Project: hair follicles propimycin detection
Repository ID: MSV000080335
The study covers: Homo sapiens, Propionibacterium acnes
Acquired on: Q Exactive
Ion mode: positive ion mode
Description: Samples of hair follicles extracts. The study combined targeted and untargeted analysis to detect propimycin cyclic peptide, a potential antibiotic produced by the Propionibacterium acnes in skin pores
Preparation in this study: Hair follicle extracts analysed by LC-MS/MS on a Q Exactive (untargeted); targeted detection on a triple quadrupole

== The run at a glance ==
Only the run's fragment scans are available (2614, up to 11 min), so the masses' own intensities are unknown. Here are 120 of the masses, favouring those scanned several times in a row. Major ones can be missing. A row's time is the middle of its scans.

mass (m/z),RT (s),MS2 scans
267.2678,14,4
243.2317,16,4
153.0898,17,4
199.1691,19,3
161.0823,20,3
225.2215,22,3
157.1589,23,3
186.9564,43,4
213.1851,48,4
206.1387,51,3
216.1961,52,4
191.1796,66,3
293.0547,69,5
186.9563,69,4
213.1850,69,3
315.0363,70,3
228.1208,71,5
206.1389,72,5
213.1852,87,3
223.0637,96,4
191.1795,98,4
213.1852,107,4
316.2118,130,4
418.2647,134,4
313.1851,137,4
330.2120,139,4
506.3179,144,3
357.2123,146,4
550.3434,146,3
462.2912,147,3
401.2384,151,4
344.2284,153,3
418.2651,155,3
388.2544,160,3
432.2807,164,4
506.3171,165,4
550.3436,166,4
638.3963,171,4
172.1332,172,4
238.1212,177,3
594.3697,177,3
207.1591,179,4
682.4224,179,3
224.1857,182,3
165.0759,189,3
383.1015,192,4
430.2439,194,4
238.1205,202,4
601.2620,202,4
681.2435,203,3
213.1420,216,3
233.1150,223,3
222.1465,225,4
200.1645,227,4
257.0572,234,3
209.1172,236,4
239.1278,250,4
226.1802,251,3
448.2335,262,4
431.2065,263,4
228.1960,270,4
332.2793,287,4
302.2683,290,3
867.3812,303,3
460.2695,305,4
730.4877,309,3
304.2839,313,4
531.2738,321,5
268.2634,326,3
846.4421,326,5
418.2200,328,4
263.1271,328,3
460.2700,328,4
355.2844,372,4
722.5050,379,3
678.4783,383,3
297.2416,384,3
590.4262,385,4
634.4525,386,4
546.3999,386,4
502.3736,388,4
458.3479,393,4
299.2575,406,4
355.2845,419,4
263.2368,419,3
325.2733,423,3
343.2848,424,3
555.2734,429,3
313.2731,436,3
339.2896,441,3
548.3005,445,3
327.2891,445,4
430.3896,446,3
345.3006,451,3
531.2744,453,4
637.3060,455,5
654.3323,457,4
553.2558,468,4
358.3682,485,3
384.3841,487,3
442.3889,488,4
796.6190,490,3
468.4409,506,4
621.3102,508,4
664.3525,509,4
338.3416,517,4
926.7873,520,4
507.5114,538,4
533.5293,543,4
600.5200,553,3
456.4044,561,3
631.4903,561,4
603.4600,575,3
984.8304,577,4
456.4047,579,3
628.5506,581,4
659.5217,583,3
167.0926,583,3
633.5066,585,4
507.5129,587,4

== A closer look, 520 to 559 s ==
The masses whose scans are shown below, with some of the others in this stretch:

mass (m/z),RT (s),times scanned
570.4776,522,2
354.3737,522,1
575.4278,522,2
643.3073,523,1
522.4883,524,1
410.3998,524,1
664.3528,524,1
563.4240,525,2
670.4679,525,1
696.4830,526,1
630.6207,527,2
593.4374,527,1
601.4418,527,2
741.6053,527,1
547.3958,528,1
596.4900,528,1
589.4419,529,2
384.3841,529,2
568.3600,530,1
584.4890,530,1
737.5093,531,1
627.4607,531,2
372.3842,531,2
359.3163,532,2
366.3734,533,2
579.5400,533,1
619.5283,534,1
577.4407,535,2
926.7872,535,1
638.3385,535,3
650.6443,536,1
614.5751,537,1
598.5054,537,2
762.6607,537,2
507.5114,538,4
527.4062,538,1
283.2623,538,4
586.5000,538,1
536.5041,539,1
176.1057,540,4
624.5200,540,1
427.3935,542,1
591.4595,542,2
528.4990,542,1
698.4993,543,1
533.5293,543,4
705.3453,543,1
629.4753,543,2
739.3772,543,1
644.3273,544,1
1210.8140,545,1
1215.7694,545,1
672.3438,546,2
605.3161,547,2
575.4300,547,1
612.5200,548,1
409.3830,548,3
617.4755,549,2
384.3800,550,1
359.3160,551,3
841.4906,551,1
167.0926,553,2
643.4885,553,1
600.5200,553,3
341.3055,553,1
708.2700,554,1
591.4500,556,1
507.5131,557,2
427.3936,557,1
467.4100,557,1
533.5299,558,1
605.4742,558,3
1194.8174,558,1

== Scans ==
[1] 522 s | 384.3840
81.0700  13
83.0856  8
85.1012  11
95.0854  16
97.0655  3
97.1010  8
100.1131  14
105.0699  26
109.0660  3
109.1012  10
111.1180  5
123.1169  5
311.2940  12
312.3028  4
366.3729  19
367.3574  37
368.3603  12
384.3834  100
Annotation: Likely formula C24H49NO2 ([M+H]+, ion C24H50NO2+). Confidence 0.94.
Assigned peaks: 384.3834 precursor; 367.3574 C24H47O2+; 366.3729 C24H48NO+; 311.2940 C20H39O2+; 109.1012 C8H13+; 105.0699 C8H9+; 97.1010 C7H13+; 97.0655 C6H9O+; 95.0854 C7H11+; 85.1012 C6H13+; 83.0856 C6H11+; 81.0700 C6H9+
Ranked candidates for C24H49NO2 [M+H]+: NAE 22:0, CCCCCCCCCCCCCCCCCCCCCC(=O)NCCO 25%; none of these 75%

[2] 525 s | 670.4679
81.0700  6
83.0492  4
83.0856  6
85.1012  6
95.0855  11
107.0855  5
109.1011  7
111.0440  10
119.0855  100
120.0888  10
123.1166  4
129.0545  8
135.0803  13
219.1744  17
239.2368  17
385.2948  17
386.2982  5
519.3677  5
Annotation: Likely formula C40H60O7 ([M+NH4]+, ion C40H64NO7+). Confidence 0.77.
Assigned peaks: 519.3677 C31H51O6+; 385.2948 C22H41O5+; 239.2368 C16H31O+; 219.1744 C15H23O+; 135.0803 C9H11O+; 129.0545 C6H9O3+; 119.0855 C9H11+; 111.0440 C6H7O2+; 109.1011 C8H13+; 107.0855 C8H11+; 95.0855 C7H11+; 85.1012 C6H13+; 83.0856 C6H11+; 81.0700 C6H9+

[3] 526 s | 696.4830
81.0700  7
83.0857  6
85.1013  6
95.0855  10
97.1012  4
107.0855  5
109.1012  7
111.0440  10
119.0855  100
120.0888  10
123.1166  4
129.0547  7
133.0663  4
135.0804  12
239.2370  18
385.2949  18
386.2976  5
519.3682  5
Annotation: Fragments with one fitting formula: 129.0547 C6H9O3+, 119.0855 C9H11+, 111.0440 C6H7O2+, 109.1012 C8H13+, 107.0855 C8H11+, 95.0855 C7H11+, 85.1013 C6H13+, 83.0857 C6H11+, 81.0700 C6H9+.

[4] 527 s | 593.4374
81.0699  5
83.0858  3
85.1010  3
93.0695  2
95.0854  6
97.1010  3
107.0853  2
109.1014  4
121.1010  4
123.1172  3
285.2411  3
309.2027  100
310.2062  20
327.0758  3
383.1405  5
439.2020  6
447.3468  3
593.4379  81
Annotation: Tentative composition C33H62NaO7+. This ion alone may not settle the call. Confidence 0.74.
Assigned peaks: 593.4379 precursor; 309.2027 C16H30NaO4+; 109.1014 C8H13+; 95.0854 C7H11+; 81.0699 C6H9+

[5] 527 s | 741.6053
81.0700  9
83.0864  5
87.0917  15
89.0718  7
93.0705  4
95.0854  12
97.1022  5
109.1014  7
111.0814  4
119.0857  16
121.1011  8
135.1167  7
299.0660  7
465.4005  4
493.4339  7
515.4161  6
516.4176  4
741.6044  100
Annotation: Fragments with one fitting formula: 135.1167 C10H15+, 119.0857 C9H11+, 109.1014 C8H13+, 95.0854 C7H11+, 93.0705 C7H9+, 89.0718 C3H9N2O+, 87.0917 C4H11N2+, 83.0864 C6H11+, 81.0700 C6H9+.

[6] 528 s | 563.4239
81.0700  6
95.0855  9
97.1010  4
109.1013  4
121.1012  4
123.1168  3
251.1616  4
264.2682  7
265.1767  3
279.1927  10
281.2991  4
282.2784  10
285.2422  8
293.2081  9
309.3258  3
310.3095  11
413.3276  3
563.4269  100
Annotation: Fragments with one fitting formula: 109.1013 C8H13+, 97.1010 C7H13+, 95.0855 C7H11+, 81.0700 C6H9+.

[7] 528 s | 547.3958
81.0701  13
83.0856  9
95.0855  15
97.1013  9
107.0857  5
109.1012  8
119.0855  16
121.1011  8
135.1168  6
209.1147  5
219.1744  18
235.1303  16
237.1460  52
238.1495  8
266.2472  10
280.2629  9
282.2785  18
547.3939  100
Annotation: Fragments with one fitting formula: 135.1168 C10H15+, 119.0855 C9H11+, 109.1012 C8H13+, 107.0857 C8H11+, 97.1013 C7H13+, 95.0855 C7H11+, 83.0856 C6H11+, 81.0701 C6H9+.

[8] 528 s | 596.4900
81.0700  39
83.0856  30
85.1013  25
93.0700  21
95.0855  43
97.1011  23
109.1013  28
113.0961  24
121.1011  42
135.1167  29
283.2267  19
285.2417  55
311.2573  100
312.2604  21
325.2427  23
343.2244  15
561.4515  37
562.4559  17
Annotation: Tentative composition C35H66NO6+.
Assigned peaks: 561.4515 C35H61O5+; 311.2573 C19H35O3+; 285.2417 C17H33O3+; 283.2267 C17H31O3+; 135.1167 C10H15+; 113.0961 C7H13O+; 109.1013 C8H13+; 97.1011 C7H13+; 95.0855 C7H11+; 93.0700 C7H9+; 85.1013 C6H13+; 83.0856 C6H11+; 81.0700 C6H9+

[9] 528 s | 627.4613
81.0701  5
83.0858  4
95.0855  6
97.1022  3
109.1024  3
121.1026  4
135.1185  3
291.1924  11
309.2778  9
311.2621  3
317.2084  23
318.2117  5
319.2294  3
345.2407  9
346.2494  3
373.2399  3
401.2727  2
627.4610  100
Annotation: Fragments with one fitting formula: 95.0855 C7H11+, 83.0858 C6H11+, 81.0701 C6H9+.

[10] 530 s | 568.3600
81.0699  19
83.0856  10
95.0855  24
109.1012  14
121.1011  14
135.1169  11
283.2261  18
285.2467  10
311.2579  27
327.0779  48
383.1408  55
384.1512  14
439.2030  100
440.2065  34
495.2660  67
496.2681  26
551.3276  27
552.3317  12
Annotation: Fragments with one fitting formula: 135.1169 C10H15+, 109.1012 C8H13+, 95.0855 C7H11+, 83.0856 C6H11+, 81.0699 C6H9+.

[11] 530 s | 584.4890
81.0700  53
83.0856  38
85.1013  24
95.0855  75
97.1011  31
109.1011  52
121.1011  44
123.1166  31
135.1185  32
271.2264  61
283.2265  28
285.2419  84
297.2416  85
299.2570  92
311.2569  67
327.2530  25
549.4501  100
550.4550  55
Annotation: Tentative composition C34H66NO6+.
Assigned peaks: 549.4501 C34H61O5+; 327.2530 C19H35O4+; 311.2569 C19H35O3+; 299.2570 C18H35O3+; 297.2416 C18H33O3+; 285.2419 C17H33O3+; 283.2265 C17H31O3+; 271.2264 C16H31O3+; 109.1011 C8H13+; 97.1011 C7H13+; 95.0855 C7H11+; 85.1013 C6H13+; 83.0856 C6H11+; 81.0700 C6H9+

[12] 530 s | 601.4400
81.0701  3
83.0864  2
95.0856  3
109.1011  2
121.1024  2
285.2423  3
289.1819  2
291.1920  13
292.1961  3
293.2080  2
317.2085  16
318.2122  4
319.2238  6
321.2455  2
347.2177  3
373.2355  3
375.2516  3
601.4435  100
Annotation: Tentative composition C35H62NaO6+.
Assigned peaks: 601.4435 precursor; 373.2355 C21H34NaO4+; 347.2177 C19H32NaO4+; 319.2238 C18H32NaO3+; 317.2085 C18H30NaO3+; 293.2080 C16H30NaO3+; 291.1920 C16H28NaO3+; 285.2423 C17H33O3+; 109.1011 C8H13+; 95.0856 C7H11+; 83.0864 C6H11+; 81.0701 C6H9+

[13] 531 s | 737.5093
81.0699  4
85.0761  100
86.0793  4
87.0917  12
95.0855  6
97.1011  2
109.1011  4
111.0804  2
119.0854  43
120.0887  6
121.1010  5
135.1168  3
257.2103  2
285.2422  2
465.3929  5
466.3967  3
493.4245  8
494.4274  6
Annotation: Fragments with one fitting formula: 119.0854 C9H11+, 95.0855 C7H11+, 87.0917 C4H11N2+, 85.0761 C4H9N2+.

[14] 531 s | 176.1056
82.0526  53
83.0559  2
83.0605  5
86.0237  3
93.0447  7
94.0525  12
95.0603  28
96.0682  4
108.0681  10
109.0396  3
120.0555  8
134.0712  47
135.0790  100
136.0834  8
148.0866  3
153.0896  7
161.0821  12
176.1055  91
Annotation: Fragments with one fitting formula: 134.0712 C7H8N3+, 120.0555 C6H6N3+.

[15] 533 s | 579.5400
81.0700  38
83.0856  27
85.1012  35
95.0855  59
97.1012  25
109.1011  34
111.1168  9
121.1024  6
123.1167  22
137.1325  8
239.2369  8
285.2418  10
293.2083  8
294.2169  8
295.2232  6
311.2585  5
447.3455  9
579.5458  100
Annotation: Fragments with one fitting formula: 137.1325 C10H17+, 111.1168 C8H15+, 109.1011 C8H13+, 97.1012 C7H13+, 95.0855 C7H11+, 85.1012 C6H13+, 83.0856 C6H11+, 81.0700 C6H9+.

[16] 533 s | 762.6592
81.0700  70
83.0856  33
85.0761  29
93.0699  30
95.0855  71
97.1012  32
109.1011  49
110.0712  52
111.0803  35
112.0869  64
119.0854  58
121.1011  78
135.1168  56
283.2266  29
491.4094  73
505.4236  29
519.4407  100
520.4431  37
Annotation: triacylglycerol; TG 44:3; C47H84O6; [M+NH4]+.
Assigned peaks: 519.4407 C33H59O4+; 505.4236 C32H57O4+; 491.4094 C31H55O4+; 283.2266 C17H31O3+; 135.1168 C10H15+; 119.0854 C9H11+; 111.0803 C7H11O+; 109.1011 C8H13+; 97.1012 C7H13+; 95.0855 C7H11+; 93.0699 C7H9+; 83.0856 C6H11+; 81.0700 C6H9+

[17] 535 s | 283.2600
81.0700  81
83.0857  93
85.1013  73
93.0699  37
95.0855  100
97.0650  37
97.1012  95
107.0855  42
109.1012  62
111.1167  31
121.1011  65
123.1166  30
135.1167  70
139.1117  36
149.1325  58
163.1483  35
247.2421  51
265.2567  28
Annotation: Fragments with one fitting formula: 83.0857 C6H11+, 81.0700 C6H9+.

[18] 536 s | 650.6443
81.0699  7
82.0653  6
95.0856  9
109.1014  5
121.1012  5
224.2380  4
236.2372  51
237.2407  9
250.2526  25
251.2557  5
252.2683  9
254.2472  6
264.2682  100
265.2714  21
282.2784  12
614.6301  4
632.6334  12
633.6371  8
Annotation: Lipid: Cer 42:1;O2 (C42H83NO3, [M+H]+). Only the total of carbons and double bonds is known.
Assigned peaks: 632.6334 C42H82NO2+; 282.2784 C18H36NO+; 264.2682 C18H34N+; 254.2472 C16H32NO+; 252.2683 C17H34N+; 250.2526 C17H32N+; 236.2372 C16H30N+; 224.2380 C15H30N+; 109.1014 C8H13+; 95.0856 C7H11+; 82.0653 C5H8N+; 81.0699 C6H9+

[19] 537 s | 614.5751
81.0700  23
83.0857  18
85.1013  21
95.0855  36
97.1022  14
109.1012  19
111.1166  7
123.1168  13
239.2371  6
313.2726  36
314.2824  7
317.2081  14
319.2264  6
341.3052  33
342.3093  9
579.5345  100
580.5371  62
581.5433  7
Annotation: Lipid: DG 16:0_18:0 (C37H72O5, [M+NH4]+).
Assigned peaks: 579.5345 C37H71O4+; 341.3052 C21H41O3+; 313.2726 C19H37O3+; 239.2371 C16H31O+; 111.1166 C8H15+; 109.1012 C8H13+; 95.0855 C7H11+; 85.1013 C6H13+; 83.0857 C6H11+; 81.0700 C6H9+

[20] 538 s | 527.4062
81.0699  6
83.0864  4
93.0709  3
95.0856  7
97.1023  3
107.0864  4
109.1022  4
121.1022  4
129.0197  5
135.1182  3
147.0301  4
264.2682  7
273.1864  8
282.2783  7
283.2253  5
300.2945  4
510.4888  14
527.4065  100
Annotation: Composition C32H56NaO4+; not identified further. A better scan would help confirm this.

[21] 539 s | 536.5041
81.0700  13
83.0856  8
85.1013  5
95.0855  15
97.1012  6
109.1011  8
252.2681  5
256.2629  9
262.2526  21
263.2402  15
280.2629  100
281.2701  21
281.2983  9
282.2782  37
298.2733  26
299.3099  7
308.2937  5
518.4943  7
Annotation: Likely formula C34H65NO3 ([M+H]+, ion C34H66NO3+). Confidence 0.92.
Assigned peaks: 518.4943 C34H64NO2+; 308.2937 C20H38NO+; 298.2733 C18H36NO2+; 282.2782 C18H36NO+; 280.2629 C18H34NO+; 262.2526 C18H32N+; 256.2629 C16H34NO+; 252.2681 C17H34N+; 109.1011 C8H13+; 97.1012 C7H13+; 95.0855 C7H11+; 85.1013 C6H13+; 83.0856 C6H11+; 81.0700 C6H9+

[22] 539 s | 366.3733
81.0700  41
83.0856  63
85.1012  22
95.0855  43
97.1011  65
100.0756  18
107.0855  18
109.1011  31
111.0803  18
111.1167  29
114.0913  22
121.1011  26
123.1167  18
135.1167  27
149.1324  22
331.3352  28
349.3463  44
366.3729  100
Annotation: This mass peaks at the same time as that of scan 1, and together they fit one molecule, C24H49NO2, as [M+H]+ there and [M+H-H2O]+ here. The ion is then C24H48NO+.
Assigned peaks: 366.3729 precursor; 349.3463 C24H45O+; 331.3352 C24H43+; 149.1324 C11H17+; 135.1167 C10H15+; 114.0913 C6H12NO+; 111.1167 C8H15+; 111.0803 C7H11O+; 109.1011 C8H13+; 107.0855 C8H11+; 100.0756 C5H10NO+; 97.1011 C7H13+; 95.0855 C7H11+; 85.1012 C6H13+; 83.0856 C6H11+; 81.0700 C6H9+

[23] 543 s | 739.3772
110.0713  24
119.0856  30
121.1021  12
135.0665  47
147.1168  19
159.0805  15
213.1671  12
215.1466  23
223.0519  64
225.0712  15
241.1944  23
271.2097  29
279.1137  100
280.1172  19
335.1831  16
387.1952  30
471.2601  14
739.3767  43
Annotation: Fragments with one fitting formula: 147.1168 C11H15+, 135.0665 C6H7N4+, 119.0856 C9H11+, 110.0713 C5H8N3+.

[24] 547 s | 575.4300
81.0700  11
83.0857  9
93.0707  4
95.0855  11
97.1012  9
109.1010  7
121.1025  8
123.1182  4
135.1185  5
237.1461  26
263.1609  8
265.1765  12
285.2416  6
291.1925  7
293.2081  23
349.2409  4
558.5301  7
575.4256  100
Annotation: Fragments with one fitting formula: 109.1010 C8H13+, 97.1012 C7H13+, 95.0855 C7H11+, 93.0707 C7H9+, 83.0857 C6H11+, 81.0700 C6H9+.

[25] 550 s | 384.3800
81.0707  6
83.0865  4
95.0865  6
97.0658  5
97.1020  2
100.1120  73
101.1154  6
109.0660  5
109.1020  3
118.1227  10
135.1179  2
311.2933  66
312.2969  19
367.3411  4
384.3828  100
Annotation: Fragments with one fitting formula: 118.1227 C6H16NO+, 100.1120 C6H14N+, 81.0707 C6H9+.

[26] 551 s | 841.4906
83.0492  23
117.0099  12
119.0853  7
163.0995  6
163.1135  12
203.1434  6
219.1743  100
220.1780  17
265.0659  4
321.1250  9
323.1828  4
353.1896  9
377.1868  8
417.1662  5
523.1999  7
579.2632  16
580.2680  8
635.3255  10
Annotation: Fragments with one fitting formula: 119.0853 C9H11+, 83.0492 C5H7O+.

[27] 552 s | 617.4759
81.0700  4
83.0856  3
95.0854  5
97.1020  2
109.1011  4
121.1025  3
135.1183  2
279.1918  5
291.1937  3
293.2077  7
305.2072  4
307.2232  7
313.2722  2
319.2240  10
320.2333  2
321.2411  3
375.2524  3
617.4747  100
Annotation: Tentative composition C36H66NaO6+.
Assigned peaks: 617.4747 precursor; 375.2524 C21H36NaO4+; 319.2240 C18H32NaO3+; 313.2722 C19H37O3+; 307.2232 C17H32NaO3+; 305.2072 C17H30NaO3+; 293.2077 C16H30NaO3+; 291.1937 C16H28NaO3+; 279.1918 C15H28NaO3+; 109.1011 C8H13+; 97.1020 C7H13+; 95.0854 C7H11+; 83.0856 C6H11+; 81.0700 C6H9+

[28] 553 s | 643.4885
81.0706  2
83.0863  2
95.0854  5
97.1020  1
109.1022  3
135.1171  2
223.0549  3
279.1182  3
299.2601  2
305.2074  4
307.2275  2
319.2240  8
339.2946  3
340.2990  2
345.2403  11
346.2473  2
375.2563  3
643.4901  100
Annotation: Tentative composition C38H68NaO6+.
Assigned peaks: 643.4901 precursor; 345.2403 C20H34NaO3+; 319.2240 C18H32NaO3+; 307.2275 C19H31O3+; 305.2074 C17H30NaO3+; 135.1171 C10H15+; 97.1020 C7H13+; 95.0854 C7H11+; 83.0863 C6H11+; 81.0706 C6H9+

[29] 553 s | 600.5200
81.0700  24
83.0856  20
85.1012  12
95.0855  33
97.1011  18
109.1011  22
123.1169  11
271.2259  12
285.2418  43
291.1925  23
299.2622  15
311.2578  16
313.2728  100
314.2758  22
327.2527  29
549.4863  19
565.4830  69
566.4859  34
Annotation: Tentative composition C35H70NO6+.
Assigned peaks: 565.4830 C35H65O5+; 327.2527 C19H35O4+; 313.2728 C19H37O3+; 311.2578 C19H35O3+; 299.2622 C21H33N+•; 285.2418 C17H33O3+; 271.2259 C16H31O3+; 109.1011 C8H13+; 97.1011 C7H13+; 95.0855 C7H11+; 85.1012 C6H13+; 83.0856 C6H11+; 81.0700 C6H9+

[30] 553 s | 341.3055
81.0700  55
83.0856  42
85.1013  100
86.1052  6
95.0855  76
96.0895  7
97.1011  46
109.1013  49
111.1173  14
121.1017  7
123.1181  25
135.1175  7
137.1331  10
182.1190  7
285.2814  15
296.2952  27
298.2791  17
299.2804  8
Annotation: Candidate ion formulas, none certain: C21H41O3+ 0.86. Under C21H41O3+: assigned product ions: 137.1331 C10H17+, 135.1175 C10H15+, 111.1173 C8H15+, 109.1013 C8H13+, 97.1011 C7H13+, 95.0855 C7H11+, 85.1013 C6H13+, 83.0856 C6H11+, 81.0700 C6H9+.

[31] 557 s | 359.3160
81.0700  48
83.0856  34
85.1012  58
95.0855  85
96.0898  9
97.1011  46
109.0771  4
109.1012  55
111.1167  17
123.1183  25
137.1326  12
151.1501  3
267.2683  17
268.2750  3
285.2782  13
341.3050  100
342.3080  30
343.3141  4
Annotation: Level 3: C21H42O4 | [M+H]+ | MG 18:0 or isomer.
Assigned peaks: 341.3050 C21H41O3+; 285.2782 C18H37O2+; 267.2683 C18H35O+; 137.1326 C10H17+; 111.1167 C8H15+; 109.1012 C8H13+; 97.1011 C7H13+; 95.0855 C7H11+; 85.1012 C6H13+; 83.0856 C6H11+; 81.0700 C6H9+

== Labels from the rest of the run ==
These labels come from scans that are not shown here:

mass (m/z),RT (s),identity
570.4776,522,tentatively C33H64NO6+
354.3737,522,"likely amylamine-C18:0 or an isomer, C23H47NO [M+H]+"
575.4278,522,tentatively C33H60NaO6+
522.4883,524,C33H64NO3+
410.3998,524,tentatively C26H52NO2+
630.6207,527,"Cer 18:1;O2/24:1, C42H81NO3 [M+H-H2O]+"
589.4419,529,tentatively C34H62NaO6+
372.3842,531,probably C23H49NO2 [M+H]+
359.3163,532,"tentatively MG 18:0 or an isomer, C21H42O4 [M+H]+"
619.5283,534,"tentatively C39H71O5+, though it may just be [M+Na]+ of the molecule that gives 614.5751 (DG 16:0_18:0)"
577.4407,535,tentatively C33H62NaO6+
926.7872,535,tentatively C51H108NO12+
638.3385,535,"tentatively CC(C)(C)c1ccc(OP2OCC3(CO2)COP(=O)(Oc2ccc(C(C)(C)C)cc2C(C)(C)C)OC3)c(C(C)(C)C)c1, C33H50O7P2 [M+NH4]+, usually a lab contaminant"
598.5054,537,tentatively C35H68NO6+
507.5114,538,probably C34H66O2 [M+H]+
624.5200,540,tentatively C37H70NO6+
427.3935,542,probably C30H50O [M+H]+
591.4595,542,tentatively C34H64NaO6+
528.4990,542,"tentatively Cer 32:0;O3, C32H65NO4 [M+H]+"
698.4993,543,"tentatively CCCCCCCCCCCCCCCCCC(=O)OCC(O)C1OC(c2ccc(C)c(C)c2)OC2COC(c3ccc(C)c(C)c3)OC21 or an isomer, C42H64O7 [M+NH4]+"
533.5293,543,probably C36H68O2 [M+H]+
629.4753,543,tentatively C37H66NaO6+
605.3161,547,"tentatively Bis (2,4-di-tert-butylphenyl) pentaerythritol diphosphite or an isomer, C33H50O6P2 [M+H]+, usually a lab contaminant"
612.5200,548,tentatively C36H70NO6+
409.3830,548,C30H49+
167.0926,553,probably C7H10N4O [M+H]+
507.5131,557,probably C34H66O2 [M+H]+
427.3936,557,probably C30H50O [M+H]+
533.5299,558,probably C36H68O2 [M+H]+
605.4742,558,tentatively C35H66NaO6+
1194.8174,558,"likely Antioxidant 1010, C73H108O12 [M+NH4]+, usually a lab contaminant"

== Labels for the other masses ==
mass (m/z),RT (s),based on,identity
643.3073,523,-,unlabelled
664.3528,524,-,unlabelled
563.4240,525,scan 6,unlabelled
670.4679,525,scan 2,probably C40H60O7 [M+NH4]+
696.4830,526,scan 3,unlabelled
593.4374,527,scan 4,tentatively C33H62NaO7+
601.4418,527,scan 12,tentatively C35H62NaO6+
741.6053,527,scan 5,unlabelled
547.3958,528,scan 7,unlabelled
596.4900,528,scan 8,tentatively C35H66NO6+
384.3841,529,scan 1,probably C24H49NO2 [M+H]+
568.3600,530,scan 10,unlabelled
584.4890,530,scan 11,tentatively C34H66NO6+
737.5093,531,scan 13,unlabelled
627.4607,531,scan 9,unlabelled
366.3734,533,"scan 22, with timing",probably [M+H-H2O]+ of the molecule that gives 384.3841 (C24H49NO2)
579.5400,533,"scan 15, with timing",probably [M+H-H2O]+ of the molecule that gives 614.5751 (DG 16:0_18:0)
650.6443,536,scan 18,"Cer 42:1;O2, C42H83NO3 [M+H]+"
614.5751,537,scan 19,"DG 16:0_18:0, C37H72O5 [M+NH4]+"
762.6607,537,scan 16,"TG 44:3, C47H84O6 [M+NH4]+"
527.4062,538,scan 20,probably C32H56NaO4+
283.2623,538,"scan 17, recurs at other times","unlabelled (perhaps background, or a peak's tail)"
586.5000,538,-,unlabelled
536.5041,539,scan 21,probably C34H65NO3 [M+H]+
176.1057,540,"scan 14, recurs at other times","unlabelled (perhaps background, or a peak's tail)"
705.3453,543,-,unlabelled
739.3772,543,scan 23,unlabelled
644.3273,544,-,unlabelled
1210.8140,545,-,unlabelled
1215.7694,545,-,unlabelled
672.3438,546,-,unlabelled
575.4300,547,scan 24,unlabelled
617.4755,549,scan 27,tentatively C36H66NaO6+
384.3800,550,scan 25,unlabelled
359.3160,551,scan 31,"tentatively MG 18:0 or an isomer, C21H42O4 [M+H]+"
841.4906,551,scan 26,unlabelled
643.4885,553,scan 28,tentatively C38H68NaO6+
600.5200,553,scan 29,tentatively C35H70NO6+
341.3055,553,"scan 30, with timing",probably [M+H-H2O]+ of the molecule that gives 359.3160 (tentatively MG 18:0 or an isomer)
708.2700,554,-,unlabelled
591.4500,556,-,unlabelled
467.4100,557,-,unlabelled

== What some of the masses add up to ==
- At 529 s, 2 masses probably come from one molecule, C24H49NO2: 384.3841 [M+H]+ and 366.3734 [M+H-H2O]+.
- At 537 s, 2 masses probably come from one molecule, DG 16:0_18:0 (C37H72O5): 614.5751 [M+NH4]+ and 579.5400 [M+H-H2O]+.
- At 551 s, 2 masses probably come from one molecule, tentatively MG 18:0 or an isomer (C21H42O4): 359.3160 [M+H]+ and 341.3055 [M+H-H2O]+.